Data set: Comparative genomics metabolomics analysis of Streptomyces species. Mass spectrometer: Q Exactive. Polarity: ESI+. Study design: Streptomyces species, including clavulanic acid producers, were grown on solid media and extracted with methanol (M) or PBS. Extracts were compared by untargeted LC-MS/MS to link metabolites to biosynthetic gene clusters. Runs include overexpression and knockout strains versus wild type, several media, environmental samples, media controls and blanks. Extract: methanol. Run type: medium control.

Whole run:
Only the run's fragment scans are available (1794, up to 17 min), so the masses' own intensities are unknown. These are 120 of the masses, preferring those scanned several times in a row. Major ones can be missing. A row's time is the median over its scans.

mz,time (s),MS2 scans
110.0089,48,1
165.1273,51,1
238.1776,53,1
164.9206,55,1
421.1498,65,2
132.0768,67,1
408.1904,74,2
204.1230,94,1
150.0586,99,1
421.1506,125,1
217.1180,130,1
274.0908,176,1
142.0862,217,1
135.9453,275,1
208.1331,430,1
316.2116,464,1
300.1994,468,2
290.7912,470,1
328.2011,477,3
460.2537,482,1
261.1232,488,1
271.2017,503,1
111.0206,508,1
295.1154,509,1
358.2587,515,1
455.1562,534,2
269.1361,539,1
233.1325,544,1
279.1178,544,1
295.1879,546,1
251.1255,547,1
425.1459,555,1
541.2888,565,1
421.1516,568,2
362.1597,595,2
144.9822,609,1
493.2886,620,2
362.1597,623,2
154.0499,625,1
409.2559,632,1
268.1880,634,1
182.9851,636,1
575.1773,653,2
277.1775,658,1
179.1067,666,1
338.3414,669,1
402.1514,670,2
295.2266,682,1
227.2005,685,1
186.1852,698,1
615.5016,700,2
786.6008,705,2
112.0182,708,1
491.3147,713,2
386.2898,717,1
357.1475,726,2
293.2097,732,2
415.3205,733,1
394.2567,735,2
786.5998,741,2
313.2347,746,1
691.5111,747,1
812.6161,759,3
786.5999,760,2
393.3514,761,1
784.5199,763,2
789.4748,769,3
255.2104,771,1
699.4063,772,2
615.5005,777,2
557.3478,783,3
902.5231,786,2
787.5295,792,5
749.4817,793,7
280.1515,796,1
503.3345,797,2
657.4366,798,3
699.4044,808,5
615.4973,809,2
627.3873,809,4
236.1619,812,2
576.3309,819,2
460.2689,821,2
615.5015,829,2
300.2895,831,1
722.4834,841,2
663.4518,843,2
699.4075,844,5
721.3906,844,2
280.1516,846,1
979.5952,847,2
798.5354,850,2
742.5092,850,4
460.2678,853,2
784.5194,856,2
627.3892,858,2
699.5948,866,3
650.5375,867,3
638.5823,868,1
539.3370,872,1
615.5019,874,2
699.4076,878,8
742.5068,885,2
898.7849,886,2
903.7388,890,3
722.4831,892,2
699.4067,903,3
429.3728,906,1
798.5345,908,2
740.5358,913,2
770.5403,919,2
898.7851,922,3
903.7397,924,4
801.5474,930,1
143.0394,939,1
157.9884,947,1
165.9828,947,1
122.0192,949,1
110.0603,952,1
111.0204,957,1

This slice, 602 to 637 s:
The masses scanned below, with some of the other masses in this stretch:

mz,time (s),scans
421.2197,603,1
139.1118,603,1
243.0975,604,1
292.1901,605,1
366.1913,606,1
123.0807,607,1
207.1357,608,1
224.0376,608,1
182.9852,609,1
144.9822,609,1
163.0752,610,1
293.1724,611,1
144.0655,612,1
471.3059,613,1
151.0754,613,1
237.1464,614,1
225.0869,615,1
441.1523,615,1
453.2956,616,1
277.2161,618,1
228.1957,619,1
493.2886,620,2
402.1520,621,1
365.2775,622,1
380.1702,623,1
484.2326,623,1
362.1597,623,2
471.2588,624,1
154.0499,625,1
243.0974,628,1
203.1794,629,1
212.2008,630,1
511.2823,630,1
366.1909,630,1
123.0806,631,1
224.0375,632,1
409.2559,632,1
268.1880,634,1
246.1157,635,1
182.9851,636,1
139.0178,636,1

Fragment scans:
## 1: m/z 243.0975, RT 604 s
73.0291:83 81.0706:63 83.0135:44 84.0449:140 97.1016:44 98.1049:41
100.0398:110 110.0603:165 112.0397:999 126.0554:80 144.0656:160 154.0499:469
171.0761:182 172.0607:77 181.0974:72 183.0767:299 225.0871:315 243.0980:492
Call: C10H15N2O5+; most likely C10H14N2O5 as [M+H]+. No structure assigned.
Peak formulas, by exact mass: 243.0980 = C10H15N2O5+ precursor; 225.0871 = C10H13N2O4+; 183.0767 = C8H11N2O3+; 181.0974 = C9H13N2O2+; 172.0607 = C7H10NO4+; 171.0761 = C7H11N2O3+; 154.0499 = C7H8NO3+; 144.0656 = C6H10NO3+; 126.0554 = C6H8NO2+; 112.0397 = C5H6NO2+; 110.0603 = C6H8NO+; 100.0398 = C4H6NO2+; 97.1016 = C7H13+; 84.0449 = C4H6NO+; 83.0135 = C4H3O2+; 81.0706 = C6H9+; 73.0291 = C3H5O2+

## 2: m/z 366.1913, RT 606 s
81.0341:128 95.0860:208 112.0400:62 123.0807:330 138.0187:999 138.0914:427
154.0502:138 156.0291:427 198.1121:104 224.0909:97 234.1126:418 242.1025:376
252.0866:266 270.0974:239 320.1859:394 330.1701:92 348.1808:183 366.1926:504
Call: C19H28NO6+; most likely C19H27NO6 as [M+H]+. No structure assigned.
Peak formulas, by exact mass: 366.1926 = C19H28NO6+ precursor; 348.1808 = C19H26NO5+; 330.1701 = C19H24NO4+; 320.1859 = C18H26NO4+; 270.0974 = C12H16NO6+; 252.0866 = C12H14NO5+; 242.1025 = C11H16NO5+; 234.1126 = C13H16NO3+; 198.1121 = C10H16NO3+; 156.0291 = C6H6NO4+; 154.0502 = C7H8NO3+; 138.0914 = C8H12NO+; 138.0187 = C6H4NO3+; 123.0807 = C8H11O+; 112.0400 = C5H6NO2+; 95.0860 = C7H11+; 81.0341 = C5H5O+
Possible structures for C19H27NO6 [M+H]+ (probability): Harzianic acid, CCCC=CC=CC(O)=C1C(=O)C(CC(O)(C(=O)O)C(C)C)N(C)C1=O: 0.45; not listed: 0.55

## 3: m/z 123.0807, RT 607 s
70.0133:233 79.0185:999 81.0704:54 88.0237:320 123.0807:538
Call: C8H11O+; most likely C8H10O as [M+H]+. No structure assigned.
Peak formulas, by exact mass: 123.0807 = C8H11O+ precursor; 81.0704 = C6H9+; 79.0185 = C5H3O+

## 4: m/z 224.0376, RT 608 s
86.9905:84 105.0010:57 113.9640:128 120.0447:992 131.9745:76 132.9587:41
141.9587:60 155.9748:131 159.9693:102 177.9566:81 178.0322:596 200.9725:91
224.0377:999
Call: Best structure, with high confidence: Dihydroaeruginoic acid, O=C(O)C1CSC(c2ccccc2O)=N1 (C10H9NO3S, [M+H]+).
Peak formulas, by exact mass: 224.0377 = C10H10NO3S+ precursor; 178.0322 = C9H8NOS+; 141.9587 = C4NO3S+; 131.9745 = C3H2NO3S+; 120.0447 = C7H6NO+; 113.9640 = C3NO2S+; 105.0010 = C3H5O2S+; 86.9905 = C3H3OS+
Possible structures for C10H9NO3S [M+H]+ (probability): Dihydroaeruginoic acid, O=C(O)C1CSC(c2ccccc2O)=N1: 0.93; not listed: 0.07

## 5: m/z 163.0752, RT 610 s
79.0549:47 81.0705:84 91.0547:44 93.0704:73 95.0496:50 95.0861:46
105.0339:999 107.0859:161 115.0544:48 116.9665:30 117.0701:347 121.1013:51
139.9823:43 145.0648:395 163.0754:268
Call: The ion is C10H11O2+.
Peak formulas, by exact mass: 163.0754 = C10H11O2+ precursor; 145.0648 = C10H9O+; 117.0701 = C9H9+; 115.0544 = C9H7+; 107.0859 = C8H11+; 105.0339 = C7H5O+; 95.0496 = C6H7O+; 93.0704 = C7H9+; 91.0547 = C7H7+; 81.0705 = C6H9+; 79.0549 = C6H7+

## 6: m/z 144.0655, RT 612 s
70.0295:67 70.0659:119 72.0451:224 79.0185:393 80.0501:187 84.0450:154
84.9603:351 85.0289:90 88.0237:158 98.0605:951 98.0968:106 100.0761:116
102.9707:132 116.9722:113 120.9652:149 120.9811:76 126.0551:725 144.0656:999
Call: The ion is C6H10NO3+.
Peak formulas, by exact mass: 144.0656 = C6H10NO3+ precursor; 126.0551 = C6H8NO2+; 100.0761 = C5H10NO+; 98.0605 = C5H8NO+; 85.0289 = C4H5O2+; 84.0450 = C4H6NO+; 80.0501 = C5H6N+; 79.0185 = C5H3O+; 72.0451 = C3H6NO+; 70.0659 = C4H8N+; 70.0295 = C3H4NO+

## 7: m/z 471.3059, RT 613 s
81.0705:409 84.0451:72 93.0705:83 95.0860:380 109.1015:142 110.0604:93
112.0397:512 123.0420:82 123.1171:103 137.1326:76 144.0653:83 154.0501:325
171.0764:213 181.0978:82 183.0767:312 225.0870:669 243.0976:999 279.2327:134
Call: By mass alone: 171.0764 C7H11N2O3+, 154.0501 C7H8NO3+, 137.1326 C10H17+, 123.1171 C9H15+, 112.0397 C5H6NO2+, 110.0604 C6H8NO+, 109.1015 C8H13+, 95.0860 C7H11+, 93.0705 C7H9+, 81.0705 C6H9+. No confident formula. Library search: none.

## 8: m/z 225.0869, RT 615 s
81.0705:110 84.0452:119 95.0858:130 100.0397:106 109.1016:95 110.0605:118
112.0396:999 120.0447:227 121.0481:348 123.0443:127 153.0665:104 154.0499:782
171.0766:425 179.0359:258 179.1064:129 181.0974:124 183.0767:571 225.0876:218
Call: C10H13N2O4+; most likely C10H12N2O4 as [M+H]+. No structure assigned.
Peak formulas, by exact mass: 225.0876 = C10H13N2O4+ precursor; 183.0767 = C8H11N2O3+; 181.0974 = C9H13N2O2+; 171.0766 = C7H11N2O3+; 154.0499 = C7H8NO3+; 153.0665 = C7H9N2O2+; 123.0443 = C7H7O2+; 120.0447 = C7H6NO+; 112.0396 = C5H6NO2+; 110.0605 = C6H8NO+; 109.1016 = C8H13+; 100.0397 = C4H6NO2+; 95.0858 = C7H11+; 84.0452 = C4H6NO+; 81.0705 = C6H9+

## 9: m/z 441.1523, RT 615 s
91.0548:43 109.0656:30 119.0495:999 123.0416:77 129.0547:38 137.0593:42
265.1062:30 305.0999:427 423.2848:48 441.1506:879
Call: C22H26NaO8+; most likely C22H26O8 as [M+Na]+. No structure assigned.
Peak formulas, by exact mass: 441.1506 = C22H26NaO8+ precursor; 305.0999 = C14H18NaO6+; 137.0593 = C8H9O2+; 123.0416 = C5H8NaO2+; 119.0495 = C8H7O+; 91.0548 = C7H7+

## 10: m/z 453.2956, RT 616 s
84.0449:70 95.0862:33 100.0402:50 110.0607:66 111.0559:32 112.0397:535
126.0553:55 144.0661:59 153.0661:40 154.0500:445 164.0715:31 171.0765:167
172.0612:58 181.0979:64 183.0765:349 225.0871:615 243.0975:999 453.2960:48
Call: Tentative composition C24H41N2O6+.
Peak formulas, by exact mass: 453.2960 = C24H41N2O6+ precursor; 243.0975 = C10H15N2O5+; 225.0871 = C10H13N2O4+; 183.0765 = C8H11N2O3+; 181.0979 = C9H13N2O2+; 172.0612 = C7H10NO4+; 171.0765 = C7H11N2O3+; 154.0500 = C7H8NO3+; 144.0661 = C6H10NO3+; 126.0553 = C6H8NO2+; 112.0397 = C5H6NO2+; 110.0607 = C6H8NO+; 100.0402 = C4H6NO2+; 84.0449 = C4H6NO+

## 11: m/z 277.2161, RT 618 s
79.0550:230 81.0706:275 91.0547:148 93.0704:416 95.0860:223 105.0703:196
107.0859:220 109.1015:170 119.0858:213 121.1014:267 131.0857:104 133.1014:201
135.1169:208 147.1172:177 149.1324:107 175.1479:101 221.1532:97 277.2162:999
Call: The ion is C18H29O2+.
Peak formulas, by exact mass: 277.2162 = C18H29O2+ precursor; 221.1532 = C14H21O2+; 175.1479 = C13H19+; 149.1324 = C11H17+; 147.1172 = C11H15+; 135.1169 = C10H15+; 133.1014 = C10H13+; 131.0857 = C10H11+; 121.1014 = C9H13+; 119.0858 = C9H11+; 109.1015 = C8H13+; 107.0859 = C8H11+; 105.0703 = C8H9+; 95.0860 = C7H11+; 93.0704 = C7H9+; 91.0547 = C7H7+; 81.0706 = C6H9+; 79.0550 = C6H7+

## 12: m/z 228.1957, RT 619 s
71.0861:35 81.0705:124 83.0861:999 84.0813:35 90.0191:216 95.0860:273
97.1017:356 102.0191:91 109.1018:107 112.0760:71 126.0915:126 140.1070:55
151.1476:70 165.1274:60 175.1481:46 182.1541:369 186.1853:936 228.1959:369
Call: C13H26NO2+; most likely C13H25NO2 as [M+H]+. No structure assigned.
Peak formulas, by exact mass: 228.1959 = C13H26NO2+ precursor; 186.1853 = C11H24NO+; 182.1541 = C11H20NO+; 175.1481 = C13H19+; 165.1274 = C11H17O+; 151.1476 = C11H19+; 140.1070 = C8H14NO+; 126.0915 = C7H12NO+; 112.0760 = C6H10NO+; 109.1018 = C8H13+; 97.1017 = C7H13+; 95.0860 = C7H11+; 83.0861 = C6H11+; 81.0705 = C6H9+

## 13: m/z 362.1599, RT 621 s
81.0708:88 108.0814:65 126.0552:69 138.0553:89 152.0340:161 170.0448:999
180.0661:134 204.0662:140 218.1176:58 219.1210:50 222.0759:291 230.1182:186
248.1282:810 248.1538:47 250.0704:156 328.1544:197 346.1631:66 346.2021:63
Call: The ion is C19H24NO6+.
Peak formulas, by exact mass: 248.1282 = C14H18NO3+; 230.1182 = C14H16NO2+; 222.0759 = C11H12NO4+; 218.1176 = C13H16NO2+; 204.0662 = C11H10NO3+; 180.0661 = C9H10NO3+; 170.0448 = C7H8NO4+; 152.0340 = C7H6NO3+; 138.0553 = C7H8NO2+; 126.0552 = C6H8NO2+; 108.0814 = C7H10N+; 81.0708 = C6H9+

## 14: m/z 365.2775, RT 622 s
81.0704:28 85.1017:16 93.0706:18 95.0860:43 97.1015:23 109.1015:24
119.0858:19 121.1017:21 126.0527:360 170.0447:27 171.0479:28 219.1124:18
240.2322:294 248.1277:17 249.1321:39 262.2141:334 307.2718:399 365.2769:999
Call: Lauramidopropyl betaine, CCCCCCCCCCCC(=O)NCCC[N+](C)(C)CC(=O)[O-] or a close isomer (C19H38N2O3, [M+Na]+).
Peak formulas, by exact mass: 365.2769 = C19H38N2NaO3+ precursor; 307.2718 = C17H36N2NaO+; 262.2141 = C15H29NNaO+; 240.2322 = C15H30NO+; 126.0527 = C4H9NNaO2+; 121.1017 = C9H13+; 119.0858 = C9H11+; 109.1015 = C8H13+; 97.1015 = C7H13+; 95.0860 = C7H11+; 93.0706 = C7H9+; 85.1017 = C6H13+; 81.0704 = C6H9+

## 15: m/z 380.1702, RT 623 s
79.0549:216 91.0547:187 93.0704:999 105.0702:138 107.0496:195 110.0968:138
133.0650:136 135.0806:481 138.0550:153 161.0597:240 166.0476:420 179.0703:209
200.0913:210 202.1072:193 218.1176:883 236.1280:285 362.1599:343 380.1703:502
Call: C19H26NO7+; most likely C19H25NO7 as [M+H]+. No structure assigned.
Peak formulas, by exact mass: 380.1703 = C19H26NO7+ precursor; 362.1599 = C19H24NO6+; 236.1280 = C13H18NO3+; 218.1176 = C13H16NO2+; 202.1072 = C9H16NO4+; 200.0913 = C9H14NO4+; 179.0703 = C10H11O3+; 161.0597 = C10H9O2+; 138.0550 = C7H8NO2+; 135.0806 = C9H11O+; 133.0650 = C9H9O+; 110.0968 = C7H12N+; 107.0496 = C7H7O+; 105.0702 = C8H9+; 93.0704 = C7H9+; 91.0547 = C7H7+; 79.0549 = C6H7+

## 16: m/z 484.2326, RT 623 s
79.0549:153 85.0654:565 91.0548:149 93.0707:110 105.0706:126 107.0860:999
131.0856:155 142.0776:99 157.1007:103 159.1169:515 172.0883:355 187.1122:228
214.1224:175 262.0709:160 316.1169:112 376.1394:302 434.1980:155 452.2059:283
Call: Tentative composition C27H34NO7+.
Peak formulas, by exact mass: 434.1980 = C26H28NO5+; 376.1394 = C19H22NO7+; 262.0709 = C13H12NO5+; 214.1224 = C14H16NO+; 187.1122 = C13H15O+; 172.0883 = C12H12O+•; 159.1169 = C12H15+; 157.1007 = C12H13+; 131.0856 = C10H11+; 107.0860 = C8H11+; 105.0706 = C8H9+; 93.0707 = C7H9+; 91.0548 = C7H7+; 85.0654 = C5H9O+; 79.0549 = C6H7+

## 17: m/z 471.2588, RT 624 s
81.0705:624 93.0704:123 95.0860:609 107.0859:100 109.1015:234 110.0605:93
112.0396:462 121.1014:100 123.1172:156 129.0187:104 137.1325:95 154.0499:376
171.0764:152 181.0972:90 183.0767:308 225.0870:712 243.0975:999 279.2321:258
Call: By mass alone: 171.0764 C7H11N2O3+, 154.0499 C7H8NO3+, 137.1325 C10H17+, 129.0187 C5H5O4+, 123.1172 C9H15+, 121.1014 C9H13+, 112.0396 C5H6NO2+, 110.0605 C6H8NO+, 109.1015 C8H13+, 107.0859 C8H11+, 95.0860 C7H11+, 93.0704 C7H9+. No confident formula. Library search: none.

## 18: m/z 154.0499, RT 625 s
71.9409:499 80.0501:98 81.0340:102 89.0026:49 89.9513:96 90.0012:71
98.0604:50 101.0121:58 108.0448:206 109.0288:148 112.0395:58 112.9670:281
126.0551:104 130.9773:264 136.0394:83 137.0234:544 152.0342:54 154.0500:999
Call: The ion is C7H8NO3+.
Peak formulas, by exact mass: 154.0500 = C7H8NO3+ precursor; 137.0234 = C7H5O3+; 136.0394 = C7H6NO2+; 126.0551 = C6H8NO2+; 112.0395 = C5H6NO2+; 109.0288 = C6H5O2+; 108.0448 = C6H6NO+; 98.0604 = C5H8NO+; 81.0340 = C5H5O+; 80.0501 = C5H6N+

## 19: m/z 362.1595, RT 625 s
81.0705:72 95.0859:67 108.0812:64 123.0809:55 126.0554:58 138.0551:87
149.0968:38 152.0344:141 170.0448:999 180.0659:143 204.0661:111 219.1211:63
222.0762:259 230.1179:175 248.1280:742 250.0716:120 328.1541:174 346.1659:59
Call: The ion is C19H24NO6+.
Peak formulas, by exact mass: 250.0716 = C12H12NO5+; 248.1280 = C14H18NO3+; 230.1179 = C14H16NO2+; 222.0762 = C11H12NO4+; 204.0661 = C11H10NO3+; 180.0659 = C9H10NO3+; 170.0448 = C7H8NO4+; 152.0344 = C7H6NO3+; 138.0551 = C7H8NO2+; 126.0554 = C6H8NO2+; 123.0809 = C8H11O+; 108.0812 = C7H10N+; 95.0859 = C7H11+; 81.0705 = C6H9+

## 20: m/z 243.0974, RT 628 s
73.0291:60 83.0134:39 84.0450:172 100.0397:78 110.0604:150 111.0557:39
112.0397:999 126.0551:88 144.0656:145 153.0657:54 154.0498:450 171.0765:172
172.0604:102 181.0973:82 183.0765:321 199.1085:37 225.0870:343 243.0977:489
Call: The ion is C10H15N2O5+.
Peak formulas, by exact mass: 243.0977 = C10H15N2O5+ precursor; 225.0870 = C10H13N2O4+; 183.0765 = C8H11N2O3+; 181.0973 = C9H13N2O2+; 172.0604 = C7H10NO4+; 171.0765 = C7H11N2O3+; 154.0498 = C7H8NO3+; 153.0657 = C7H9N2O2+; 144.0656 = C6H10NO3+; 126.0551 = C6H8NO2+; 112.0397 = C5H6NO2+; 110.0604 = C6H8NO+; 100.0397 = C4H6NO2+; 84.0450 = C4H6NO+; 73.0291 = C3H5O2+

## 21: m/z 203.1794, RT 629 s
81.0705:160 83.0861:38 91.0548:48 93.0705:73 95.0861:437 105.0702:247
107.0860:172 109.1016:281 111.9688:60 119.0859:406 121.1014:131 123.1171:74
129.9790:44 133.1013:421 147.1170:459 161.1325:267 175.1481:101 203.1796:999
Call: The ion is C15H23+.
Peak formulas, by exact mass: 203.1796 = C15H23+ precursor; 175.1481 = C13H19+; 161.1325 = C12H17+; 147.1170 = C11H15+; 133.1013 = C10H13+; 123.1171 = C9H15+; 121.1014 = C9H13+; 119.0859 = C9H11+; 109.1016 = C8H13+; 107.0860 = C8H11+; 105.0702 = C8H9+; 95.0861 = C7H11+; 93.0705 = C7H9+; 91.0548 = C7H7+; 83.0861 = C6H11+; 81.0705 = C6H9+

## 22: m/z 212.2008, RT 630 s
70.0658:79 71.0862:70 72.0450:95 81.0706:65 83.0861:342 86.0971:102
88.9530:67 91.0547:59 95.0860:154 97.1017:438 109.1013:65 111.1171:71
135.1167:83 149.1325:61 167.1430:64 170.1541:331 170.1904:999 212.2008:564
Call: C13H26NO+; most likely C13H25NO as [M+H]+. No structure assigned.
Peak formulas, by exact mass: 212.2008 = C13H26NO+ precursor; 170.1904 = C11H24N+; 170.1541 = C10H20NO+; 167.1430 = C11H19O+; 149.1325 = C11H17+; 135.1167 = C10H15+; 111.1171 = C8H15+; 109.1013 = C8H13+; 97.1017 = C7H13+; 95.0860 = C7H11+; 91.0547 = C7H7+; 86.0971 = C5H12N+; 83.0861 = C6H11+; 81.0706 = C6H9+; 72.0450 = C3H6NO+; 71.0862 = C5H11+; 70.0658 = C4H8N+
Possible structures for C13H25NO [M+H]+ (probability): N-undec-10-enylacetamide, C=CCCCCCCCCCNC(C)=O: 0.15; not listed: 0.85

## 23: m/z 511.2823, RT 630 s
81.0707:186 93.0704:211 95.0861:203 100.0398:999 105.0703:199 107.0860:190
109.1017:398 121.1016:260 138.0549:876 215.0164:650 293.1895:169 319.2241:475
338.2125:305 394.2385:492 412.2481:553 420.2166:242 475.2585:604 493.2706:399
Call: C29H39N2O6+; most likely C29H38N2O6 as [M+H]+. No structure assigned.
Peak formulas, by exact mass: 493.2706 = C29H37N2O5+; 420.2166 = C26H30NO4+; 412.2481 = C25H34NO4+; 394.2385 = C25H32NO3+; 338.2125 = C22H28NO2+; 319.2241 = C15H31N2O5+; 138.0549 = C7H8NO2+; 121.1016 = C9H13+; 109.1017 = C8H13+; 107.0860 = C8H11+; 105.0703 = C8H9+; 100.0398 = C4H6NO2+; 95.0861 = C7H11+; 93.0704 = C7H9+; 81.0707 = C6H9+

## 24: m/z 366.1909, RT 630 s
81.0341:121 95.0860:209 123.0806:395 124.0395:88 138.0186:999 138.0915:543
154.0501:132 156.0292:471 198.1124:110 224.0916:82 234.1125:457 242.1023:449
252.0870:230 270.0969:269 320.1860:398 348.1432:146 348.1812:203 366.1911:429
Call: C19H28NO6+; most likely C19H27NO6 as [M+H]+. No structure assigned.
Peak formulas, by exact mass: 366.1911 = C19H28NO6+ precursor; 348.1812 = C19H26NO5+; 320.1860 = C18H26NO4+; 270.0969 = C12H16NO6+; 252.0870 = C12H14NO5+; 242.1023 = C11H16NO5+; 234.1125 = C13H16NO3+; 224.0916 = C11H14NO4+; 198.1124 = C10H16NO3+; 156.0292 = C6H6NO4+; 154.0501 = C7H8NO3+; 138.0915 = C8H12NO+; 138.0186 = C6H4NO3+; 124.0395 = C6H6NO2+; 123.0806 = C8H11O+; 95.0860 = C7H11+; 81.0341 = C5H5O+
Possible structures for C19H27NO6 [M+H]+ (probability): Harzianic acid, CCCC=CC=CC(O)=C1C(=O)C(CC(O)(C(=O)O)C(C)C)N(C)C1=O: 0.45; not listed: 0.55

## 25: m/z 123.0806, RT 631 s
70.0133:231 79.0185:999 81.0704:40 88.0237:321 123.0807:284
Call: C8H11O+; most likely C8H10O as [M+H]+. No structure assigned.
Peak formulas, by exact mass: 123.0807 = C8H11O+ precursor; 79.0185 = C5H3O+

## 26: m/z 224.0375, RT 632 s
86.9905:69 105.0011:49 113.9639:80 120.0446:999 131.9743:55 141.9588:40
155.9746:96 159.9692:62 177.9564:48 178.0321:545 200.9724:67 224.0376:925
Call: Best structure, with high confidence: Dihydroaeruginoic acid, O=C(O)C1CSC(c2ccccc2O)=N1 (C10H9NO3S, [M+H]+).
Peak formulas, by exact mass: 224.0376 = C10H10NO3S+ precursor; 178.0321 = C9H8NOS+; 141.9588 = C4NO3S+; 131.9743 = C3H2NO3S+; 120.0446 = C7H6NO+; 113.9639 = C3NO2S+; 105.0011 = C3H5O2S+; 86.9905 = C3H3OS+
Possible structures for C10H9NO3S [M+H]+ (probability): Dihydroaeruginoic acid, O=C(O)C1CSC(c2ccccc2O)=N1: 0.93; not listed: 0.07

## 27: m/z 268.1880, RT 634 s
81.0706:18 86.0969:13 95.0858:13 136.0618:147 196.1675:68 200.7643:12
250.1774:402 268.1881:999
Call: Mass differences fit H2O to 250.1774. By mass alone: 136.0618 C5H6N5+. Possible markers: 136.0618 (protonated adenine). No confident formula. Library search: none.

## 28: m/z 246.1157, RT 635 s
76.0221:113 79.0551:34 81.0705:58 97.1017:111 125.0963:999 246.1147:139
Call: C11H20NO3S+; most likely C11H19NO3S as [M+H]+. No structure assigned. Class: Carboxylic acids and derivatives.
Peak formulas, by exact mass: 246.1147 = C11H20NO3S+ precursor; 125.0963 = C8H13O+; 97.1017 = C7H13+; 81.0705 = C6H9+; 76.0221 = C2H6NS+

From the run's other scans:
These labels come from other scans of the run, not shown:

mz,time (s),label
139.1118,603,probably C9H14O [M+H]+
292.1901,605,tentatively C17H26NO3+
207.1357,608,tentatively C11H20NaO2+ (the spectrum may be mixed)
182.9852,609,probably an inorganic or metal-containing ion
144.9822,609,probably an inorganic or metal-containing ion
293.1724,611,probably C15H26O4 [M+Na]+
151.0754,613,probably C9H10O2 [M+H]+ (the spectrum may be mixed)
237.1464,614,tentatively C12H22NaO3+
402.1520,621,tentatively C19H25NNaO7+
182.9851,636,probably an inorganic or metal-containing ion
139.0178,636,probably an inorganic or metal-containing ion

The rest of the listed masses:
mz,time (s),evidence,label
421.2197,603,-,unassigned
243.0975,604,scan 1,probably C10H14N2O5 [M+H]+
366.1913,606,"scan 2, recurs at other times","probably C19H27NO6 [M+H]+ (perhaps background, or a peak's tail)"
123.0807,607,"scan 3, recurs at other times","probably C8H10O [M+H]+ (perhaps background, or a peak's tail)"
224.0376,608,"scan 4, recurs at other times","Dihydroaeruginoic acid, C10H9NO3S [M+H]+ (perhaps background, or a peak's tail)"
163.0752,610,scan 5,C10H11O2+
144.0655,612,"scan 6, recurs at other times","C6H10NO3+ (perhaps background, or a peak's tail)"
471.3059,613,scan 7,unassigned
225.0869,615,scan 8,probably C10H12N2O4 [M+H]+
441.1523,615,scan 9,probably C22H26O8 [M+Na]+
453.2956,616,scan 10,tentatively C24H41N2O6+
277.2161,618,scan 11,C18H29O2+
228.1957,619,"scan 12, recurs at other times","probably C13H25NO2 [M+H]+ (perhaps background, or a peak's tail)"
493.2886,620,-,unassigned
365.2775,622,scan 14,"Lauramidopropyl betaine or an isomer, C19H38N2O3 [M+Na]+, usually a lab contaminant"
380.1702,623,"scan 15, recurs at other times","probably C19H25NO7 [M+H]+ (perhaps background, or a peak's tail)"
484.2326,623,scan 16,tentatively C27H34NO7+
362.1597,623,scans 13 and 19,C19H24NO6+
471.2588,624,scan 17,unassigned
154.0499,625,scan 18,C7H8NO3+
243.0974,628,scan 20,C10H15N2O5+
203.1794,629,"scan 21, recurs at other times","C15H23+ (perhaps background, or a peak's tail)"
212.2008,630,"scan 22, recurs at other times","probably C13H25NO [M+H]+ (perhaps background, or a peak's tail)"
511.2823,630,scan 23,probably C29H38N2O6 [M+H]+
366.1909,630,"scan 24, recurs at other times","probably C19H27NO6 [M+H]+ (perhaps background, or a peak's tail)"
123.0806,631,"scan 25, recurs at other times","probably C8H10O [M+H]+ (perhaps background, or a peak's tail)"
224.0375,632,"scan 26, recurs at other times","Dihydroaeruginoic acid, C10H9NO3S [M+H]+ (perhaps background, or a peak's tail)"
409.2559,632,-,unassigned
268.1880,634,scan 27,unassigned
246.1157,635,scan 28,probably C11H19NO3S [M+H]+